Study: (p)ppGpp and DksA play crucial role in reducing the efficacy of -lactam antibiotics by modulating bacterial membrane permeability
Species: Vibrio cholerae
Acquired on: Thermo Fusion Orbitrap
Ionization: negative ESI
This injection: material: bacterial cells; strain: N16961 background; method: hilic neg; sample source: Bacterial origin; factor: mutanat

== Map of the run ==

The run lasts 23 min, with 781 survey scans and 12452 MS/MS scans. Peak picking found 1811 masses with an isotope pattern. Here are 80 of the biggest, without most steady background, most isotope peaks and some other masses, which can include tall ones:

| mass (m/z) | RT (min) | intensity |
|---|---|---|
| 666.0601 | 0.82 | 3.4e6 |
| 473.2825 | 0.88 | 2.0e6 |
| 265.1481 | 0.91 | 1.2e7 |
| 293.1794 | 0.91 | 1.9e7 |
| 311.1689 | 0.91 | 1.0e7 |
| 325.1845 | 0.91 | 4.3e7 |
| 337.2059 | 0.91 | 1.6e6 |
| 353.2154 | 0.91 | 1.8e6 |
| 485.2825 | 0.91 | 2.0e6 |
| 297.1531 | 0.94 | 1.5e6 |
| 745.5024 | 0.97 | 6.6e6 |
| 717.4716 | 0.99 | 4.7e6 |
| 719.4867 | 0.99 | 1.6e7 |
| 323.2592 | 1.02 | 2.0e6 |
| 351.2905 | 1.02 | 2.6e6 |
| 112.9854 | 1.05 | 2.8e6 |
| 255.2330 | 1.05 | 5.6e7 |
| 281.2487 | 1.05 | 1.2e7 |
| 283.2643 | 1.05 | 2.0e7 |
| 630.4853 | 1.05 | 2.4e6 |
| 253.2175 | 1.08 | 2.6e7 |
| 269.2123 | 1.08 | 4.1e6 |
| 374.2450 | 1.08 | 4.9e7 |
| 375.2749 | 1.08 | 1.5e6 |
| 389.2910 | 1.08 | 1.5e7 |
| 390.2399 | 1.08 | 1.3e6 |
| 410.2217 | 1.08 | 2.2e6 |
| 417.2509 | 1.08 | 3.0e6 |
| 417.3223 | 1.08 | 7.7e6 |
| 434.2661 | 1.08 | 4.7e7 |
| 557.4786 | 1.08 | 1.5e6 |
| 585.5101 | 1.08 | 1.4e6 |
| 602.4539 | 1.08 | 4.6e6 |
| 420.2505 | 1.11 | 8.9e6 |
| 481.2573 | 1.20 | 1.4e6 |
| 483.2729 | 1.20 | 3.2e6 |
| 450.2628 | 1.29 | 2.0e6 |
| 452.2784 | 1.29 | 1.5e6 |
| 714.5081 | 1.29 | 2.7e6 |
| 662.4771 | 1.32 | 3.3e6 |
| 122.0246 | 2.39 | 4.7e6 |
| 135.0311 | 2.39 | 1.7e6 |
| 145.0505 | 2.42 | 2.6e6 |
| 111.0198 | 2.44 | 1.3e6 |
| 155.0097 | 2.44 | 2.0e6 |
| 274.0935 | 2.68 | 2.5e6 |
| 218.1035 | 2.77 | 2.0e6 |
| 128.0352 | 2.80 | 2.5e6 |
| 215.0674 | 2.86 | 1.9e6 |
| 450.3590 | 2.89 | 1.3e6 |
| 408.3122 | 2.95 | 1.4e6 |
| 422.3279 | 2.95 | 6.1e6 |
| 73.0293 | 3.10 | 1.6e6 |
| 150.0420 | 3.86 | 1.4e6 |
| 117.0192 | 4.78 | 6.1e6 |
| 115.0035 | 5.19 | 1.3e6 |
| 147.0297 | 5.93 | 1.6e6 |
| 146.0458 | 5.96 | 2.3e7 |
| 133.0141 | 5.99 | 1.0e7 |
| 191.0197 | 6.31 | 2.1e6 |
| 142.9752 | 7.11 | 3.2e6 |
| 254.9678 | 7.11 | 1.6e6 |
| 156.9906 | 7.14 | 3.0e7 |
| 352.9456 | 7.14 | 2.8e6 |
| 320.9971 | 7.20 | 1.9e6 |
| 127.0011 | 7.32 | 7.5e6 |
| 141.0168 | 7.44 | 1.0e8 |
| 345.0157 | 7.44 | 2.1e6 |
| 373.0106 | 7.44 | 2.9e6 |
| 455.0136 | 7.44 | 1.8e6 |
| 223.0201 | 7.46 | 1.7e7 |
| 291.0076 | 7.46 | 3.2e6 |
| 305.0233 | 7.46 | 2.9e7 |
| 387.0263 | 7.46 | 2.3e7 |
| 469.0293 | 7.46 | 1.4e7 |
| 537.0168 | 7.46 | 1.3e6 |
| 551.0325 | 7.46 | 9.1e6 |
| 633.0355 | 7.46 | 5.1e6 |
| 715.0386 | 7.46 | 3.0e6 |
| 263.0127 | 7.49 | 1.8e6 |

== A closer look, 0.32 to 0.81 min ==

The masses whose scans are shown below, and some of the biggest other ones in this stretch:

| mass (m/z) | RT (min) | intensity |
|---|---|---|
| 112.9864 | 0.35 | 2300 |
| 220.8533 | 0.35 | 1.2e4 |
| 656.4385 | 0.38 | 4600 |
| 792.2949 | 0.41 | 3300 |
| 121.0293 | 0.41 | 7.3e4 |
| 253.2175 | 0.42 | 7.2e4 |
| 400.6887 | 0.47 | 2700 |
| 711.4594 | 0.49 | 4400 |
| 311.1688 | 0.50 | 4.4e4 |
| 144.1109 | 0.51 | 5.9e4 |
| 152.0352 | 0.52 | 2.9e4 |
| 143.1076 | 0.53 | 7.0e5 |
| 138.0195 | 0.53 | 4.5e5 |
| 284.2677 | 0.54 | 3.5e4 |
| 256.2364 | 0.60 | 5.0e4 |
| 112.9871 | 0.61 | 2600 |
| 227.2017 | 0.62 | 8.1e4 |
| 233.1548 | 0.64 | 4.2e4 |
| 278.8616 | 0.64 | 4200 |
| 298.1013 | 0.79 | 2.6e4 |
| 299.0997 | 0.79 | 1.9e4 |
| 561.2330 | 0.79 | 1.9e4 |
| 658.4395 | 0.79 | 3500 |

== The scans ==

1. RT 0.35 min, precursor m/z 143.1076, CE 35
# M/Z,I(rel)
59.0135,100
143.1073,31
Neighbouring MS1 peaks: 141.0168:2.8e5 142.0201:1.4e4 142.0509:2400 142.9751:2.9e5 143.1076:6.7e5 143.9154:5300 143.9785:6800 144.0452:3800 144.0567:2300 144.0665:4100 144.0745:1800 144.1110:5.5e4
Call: C8H15O2-; most likely C8H16O2 as [M-H]-. No structure assigned. Confidence 0.83.
Peak formulas, by exact mass:
143.1073 C8H15O2- (precursor)
59.0135 C2H3O2-
Candidates for C8H16O2 [M-H]-, with the chance of each:
Hexyl acetate, CCCCCCOC(C)=O: 17%
other: 83%

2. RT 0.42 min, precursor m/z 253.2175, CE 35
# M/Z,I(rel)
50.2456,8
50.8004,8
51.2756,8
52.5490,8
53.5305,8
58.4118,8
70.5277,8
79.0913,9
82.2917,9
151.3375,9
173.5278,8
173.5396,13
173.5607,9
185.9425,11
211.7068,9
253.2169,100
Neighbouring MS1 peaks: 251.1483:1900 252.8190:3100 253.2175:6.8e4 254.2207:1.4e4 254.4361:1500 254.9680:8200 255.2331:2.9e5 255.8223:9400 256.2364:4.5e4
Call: Best ion formula, uncertain: C16H29O2-. A better scan would help confirm this.

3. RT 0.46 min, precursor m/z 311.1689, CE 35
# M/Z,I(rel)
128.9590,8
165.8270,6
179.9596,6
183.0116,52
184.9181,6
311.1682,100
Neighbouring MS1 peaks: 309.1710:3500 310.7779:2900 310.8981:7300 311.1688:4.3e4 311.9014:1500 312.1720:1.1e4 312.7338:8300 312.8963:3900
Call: C17H27O3S-; most likely C17H28O3S as [M-H]-. No structure assigned. A better scan would help confirm this. Confidence 0.93.
Peak formulas, by exact mass:
311.1682 C17H27O3S- (precursor)
183.0116 C8H7O3S-
Candidates for C17H28O3S [M-H]-, with the chance of each:
4-undecan-3-ylbenzenesulfonic acid, CCCCCCCCC(CC)c1ccc(S(=O)(=O)O)cc1: 12%
4-undecan-6-ylbenzenesulfonic acid, CCCCCC(CCCCC)c1ccc(S(=O)(=O)O)cc1: 10%
C11-LAS, CCCCCCC(CCCC)c1ccc(S(=O)(=O)O)cc1: 6%
4-undecan-2-ylbenzenesulfonic acid, CCCCCCCCCC(C)c1ccc(S(=O)(=O)O)cc1: 6%
other: 66%

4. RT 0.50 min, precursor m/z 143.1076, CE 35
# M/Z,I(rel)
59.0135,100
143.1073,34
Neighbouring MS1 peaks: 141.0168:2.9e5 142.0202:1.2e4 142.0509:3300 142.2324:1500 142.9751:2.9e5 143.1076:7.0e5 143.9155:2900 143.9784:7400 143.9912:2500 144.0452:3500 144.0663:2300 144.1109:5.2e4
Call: C8H15O2-; most likely C8H16O2 as [M-H]-. No structure assigned. A better scan would help confirm this. Confidence 0.75.
Peak formulas, by exact mass:
143.1073 C8H15O2- (precursor)
59.0135 C2H3O2-
Candidates for C8H16O2 [M-H]-, with the chance of each:
Hexyl acetate, CCCCCCOC(C)=O: 22%
other: 78%

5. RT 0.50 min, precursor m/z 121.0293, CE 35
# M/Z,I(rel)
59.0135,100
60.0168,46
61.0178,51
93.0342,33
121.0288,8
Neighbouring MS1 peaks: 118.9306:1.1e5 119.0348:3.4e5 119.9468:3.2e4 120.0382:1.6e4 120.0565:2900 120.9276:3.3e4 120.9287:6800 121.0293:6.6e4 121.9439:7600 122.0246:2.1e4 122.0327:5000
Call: C7H5O2-; most likely C7H6O2 as [M-H]-. No structure assigned.

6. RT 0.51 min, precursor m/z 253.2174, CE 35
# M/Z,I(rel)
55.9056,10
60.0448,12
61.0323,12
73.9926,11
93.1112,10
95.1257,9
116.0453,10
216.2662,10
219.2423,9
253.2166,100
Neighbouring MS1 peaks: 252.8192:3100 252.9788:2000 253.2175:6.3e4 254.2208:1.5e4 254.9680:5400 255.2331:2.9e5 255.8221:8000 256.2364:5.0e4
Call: Best ion formula, uncertain: C16H29O2-.

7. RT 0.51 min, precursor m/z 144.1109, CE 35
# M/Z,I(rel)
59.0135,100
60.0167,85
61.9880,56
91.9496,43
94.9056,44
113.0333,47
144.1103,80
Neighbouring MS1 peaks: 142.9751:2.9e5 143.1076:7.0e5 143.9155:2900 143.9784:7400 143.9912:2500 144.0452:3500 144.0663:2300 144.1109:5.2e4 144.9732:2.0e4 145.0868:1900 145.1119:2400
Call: Best ion formula, uncertain: C8H15O2-. The selected precursor is its M+1 isotope peak.

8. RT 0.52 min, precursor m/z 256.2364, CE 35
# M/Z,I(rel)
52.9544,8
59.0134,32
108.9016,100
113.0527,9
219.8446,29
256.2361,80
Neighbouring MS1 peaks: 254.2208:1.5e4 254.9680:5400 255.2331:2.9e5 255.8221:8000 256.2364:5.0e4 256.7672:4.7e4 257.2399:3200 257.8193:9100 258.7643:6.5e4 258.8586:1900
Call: Composition C16H31O2-; not identified further. The selected precursor is its M+1 isotope peak. The spectrum may be mixed.

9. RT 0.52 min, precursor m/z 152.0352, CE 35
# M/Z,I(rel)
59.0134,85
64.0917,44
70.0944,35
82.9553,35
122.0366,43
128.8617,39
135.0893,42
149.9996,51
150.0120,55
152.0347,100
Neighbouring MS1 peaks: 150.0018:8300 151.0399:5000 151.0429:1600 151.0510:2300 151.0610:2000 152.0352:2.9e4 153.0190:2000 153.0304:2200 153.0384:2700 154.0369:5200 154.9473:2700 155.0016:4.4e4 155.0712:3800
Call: C7H6NO3-; most likely C7H7NO3 as [M-H]-. No structure assigned. Much of the strong signal is not assigned to this ion.

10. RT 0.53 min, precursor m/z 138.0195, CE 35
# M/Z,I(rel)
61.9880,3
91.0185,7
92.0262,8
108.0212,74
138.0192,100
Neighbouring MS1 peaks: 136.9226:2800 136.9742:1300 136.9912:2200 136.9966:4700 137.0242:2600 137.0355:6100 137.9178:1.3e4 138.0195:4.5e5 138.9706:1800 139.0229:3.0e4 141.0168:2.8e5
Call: C6H4NO3-; most likely C6H5NO3 as [M-H]-. No structure assigned.

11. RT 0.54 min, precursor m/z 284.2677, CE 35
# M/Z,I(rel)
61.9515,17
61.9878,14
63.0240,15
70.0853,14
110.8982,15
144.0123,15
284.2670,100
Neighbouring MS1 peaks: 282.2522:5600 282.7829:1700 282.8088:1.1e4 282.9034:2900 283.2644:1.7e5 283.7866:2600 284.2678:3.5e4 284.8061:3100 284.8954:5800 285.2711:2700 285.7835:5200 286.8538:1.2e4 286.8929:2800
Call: Composition C18H35O2-; not identified further. The selected precursor is its M+1 isotope peak.

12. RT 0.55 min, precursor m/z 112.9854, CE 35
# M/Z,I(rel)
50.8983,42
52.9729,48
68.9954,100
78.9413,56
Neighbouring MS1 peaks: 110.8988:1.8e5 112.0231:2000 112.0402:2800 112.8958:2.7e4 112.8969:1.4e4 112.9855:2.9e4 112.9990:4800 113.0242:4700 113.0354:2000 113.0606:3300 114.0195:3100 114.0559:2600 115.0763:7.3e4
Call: Reads as inorganic or metal-containing ion. Confidence 0.65. The spectrum may be mixed.

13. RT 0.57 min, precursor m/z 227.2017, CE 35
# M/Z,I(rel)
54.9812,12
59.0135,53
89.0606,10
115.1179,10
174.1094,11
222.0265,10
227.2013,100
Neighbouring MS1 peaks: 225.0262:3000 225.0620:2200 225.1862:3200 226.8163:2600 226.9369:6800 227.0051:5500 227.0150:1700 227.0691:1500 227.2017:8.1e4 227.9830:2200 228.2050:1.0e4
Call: Composition C14H27O2-; not identified further. Confidence 0.99.
Peak formulas, by exact mass:
227.2013 C14H27O2- (precursor)
59.0135 C2H3O2-
Candidates for C14H28O2 [M-H]-, with the chance of each:
Dodecyl acetate, CCCCCCCCCCCCOC(C)=O: 13%
other: 87%

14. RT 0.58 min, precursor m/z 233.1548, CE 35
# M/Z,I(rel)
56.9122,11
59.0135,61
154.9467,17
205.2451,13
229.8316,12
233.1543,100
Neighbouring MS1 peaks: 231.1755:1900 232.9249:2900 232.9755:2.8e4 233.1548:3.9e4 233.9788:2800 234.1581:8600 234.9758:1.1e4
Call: Composition C15H21O2-; not identified further. Confidence 0.95.
Peak formulas, by exact mass:
233.1543 C15H21O2- (precursor)
59.0135 C2H3O2-

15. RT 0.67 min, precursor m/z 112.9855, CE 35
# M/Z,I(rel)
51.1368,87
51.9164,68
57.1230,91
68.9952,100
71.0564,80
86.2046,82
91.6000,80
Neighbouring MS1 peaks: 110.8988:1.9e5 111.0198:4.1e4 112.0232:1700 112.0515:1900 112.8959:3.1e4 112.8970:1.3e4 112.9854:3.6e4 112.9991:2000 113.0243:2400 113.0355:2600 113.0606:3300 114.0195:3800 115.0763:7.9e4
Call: Best ion formula, uncertain: C2F3O2-. A better scan would help confirm this. Much of the strong signal is not assigned to this ion. The spectrum may be mixed.

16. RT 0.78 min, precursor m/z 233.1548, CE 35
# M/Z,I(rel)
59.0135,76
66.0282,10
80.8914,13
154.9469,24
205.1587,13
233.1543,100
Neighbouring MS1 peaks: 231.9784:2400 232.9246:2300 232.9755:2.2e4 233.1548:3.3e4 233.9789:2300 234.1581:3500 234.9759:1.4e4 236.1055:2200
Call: Composition C15H21O2-; not identified further. Confidence 0.96.
Peak formulas, by exact mass:
233.1543 C15H21O2- (precursor)
205.1587 C14H21O-
59.0135 C2H3O2-

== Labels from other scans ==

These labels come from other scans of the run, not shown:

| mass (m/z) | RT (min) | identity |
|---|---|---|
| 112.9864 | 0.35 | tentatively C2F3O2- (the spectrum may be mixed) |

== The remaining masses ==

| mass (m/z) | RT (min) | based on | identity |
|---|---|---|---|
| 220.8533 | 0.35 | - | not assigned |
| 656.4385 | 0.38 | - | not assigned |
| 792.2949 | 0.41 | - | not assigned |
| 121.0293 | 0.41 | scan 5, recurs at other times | probably C7H6O2 [M-H]- (perhaps background, or a peak's tail) |
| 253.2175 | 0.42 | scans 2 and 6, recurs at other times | tentatively C16H29O2- (perhaps background, or a peak's tail) |
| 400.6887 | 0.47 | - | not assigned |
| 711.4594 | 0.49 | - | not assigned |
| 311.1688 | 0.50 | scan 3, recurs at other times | probably C17H28O3S [M-H]- (perhaps background, or a peak's tail) |
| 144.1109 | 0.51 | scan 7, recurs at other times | perhaps an isotope peak of C8H15O2- (perhaps background, or a peak's tail) |
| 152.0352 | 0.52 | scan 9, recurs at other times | probably C7H7NO3 [M-H]- (the spectrum may be mixed) (perhaps background, or a peak's tail) |
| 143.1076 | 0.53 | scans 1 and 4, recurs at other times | probably C8H16O2 [M-H]- (perhaps background, or a peak's tail) |
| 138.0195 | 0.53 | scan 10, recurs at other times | probably C6H5NO3 [M-H]- (perhaps background, or a peak's tail) |
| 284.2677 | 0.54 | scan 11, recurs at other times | perhaps an isotope peak of C18H35O2- (perhaps background, or a peak's tail) |
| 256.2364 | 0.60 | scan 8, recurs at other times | perhaps an isotope peak of C16H31O2- (perhaps background, or a peak's tail) |
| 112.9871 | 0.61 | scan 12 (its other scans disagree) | probably an inorganic or metal-containing ion |
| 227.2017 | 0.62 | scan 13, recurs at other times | C14H27O2- (perhaps background, or a peak's tail) |
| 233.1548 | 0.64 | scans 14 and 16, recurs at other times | C15H21O2- (perhaps background, or a peak's tail) |
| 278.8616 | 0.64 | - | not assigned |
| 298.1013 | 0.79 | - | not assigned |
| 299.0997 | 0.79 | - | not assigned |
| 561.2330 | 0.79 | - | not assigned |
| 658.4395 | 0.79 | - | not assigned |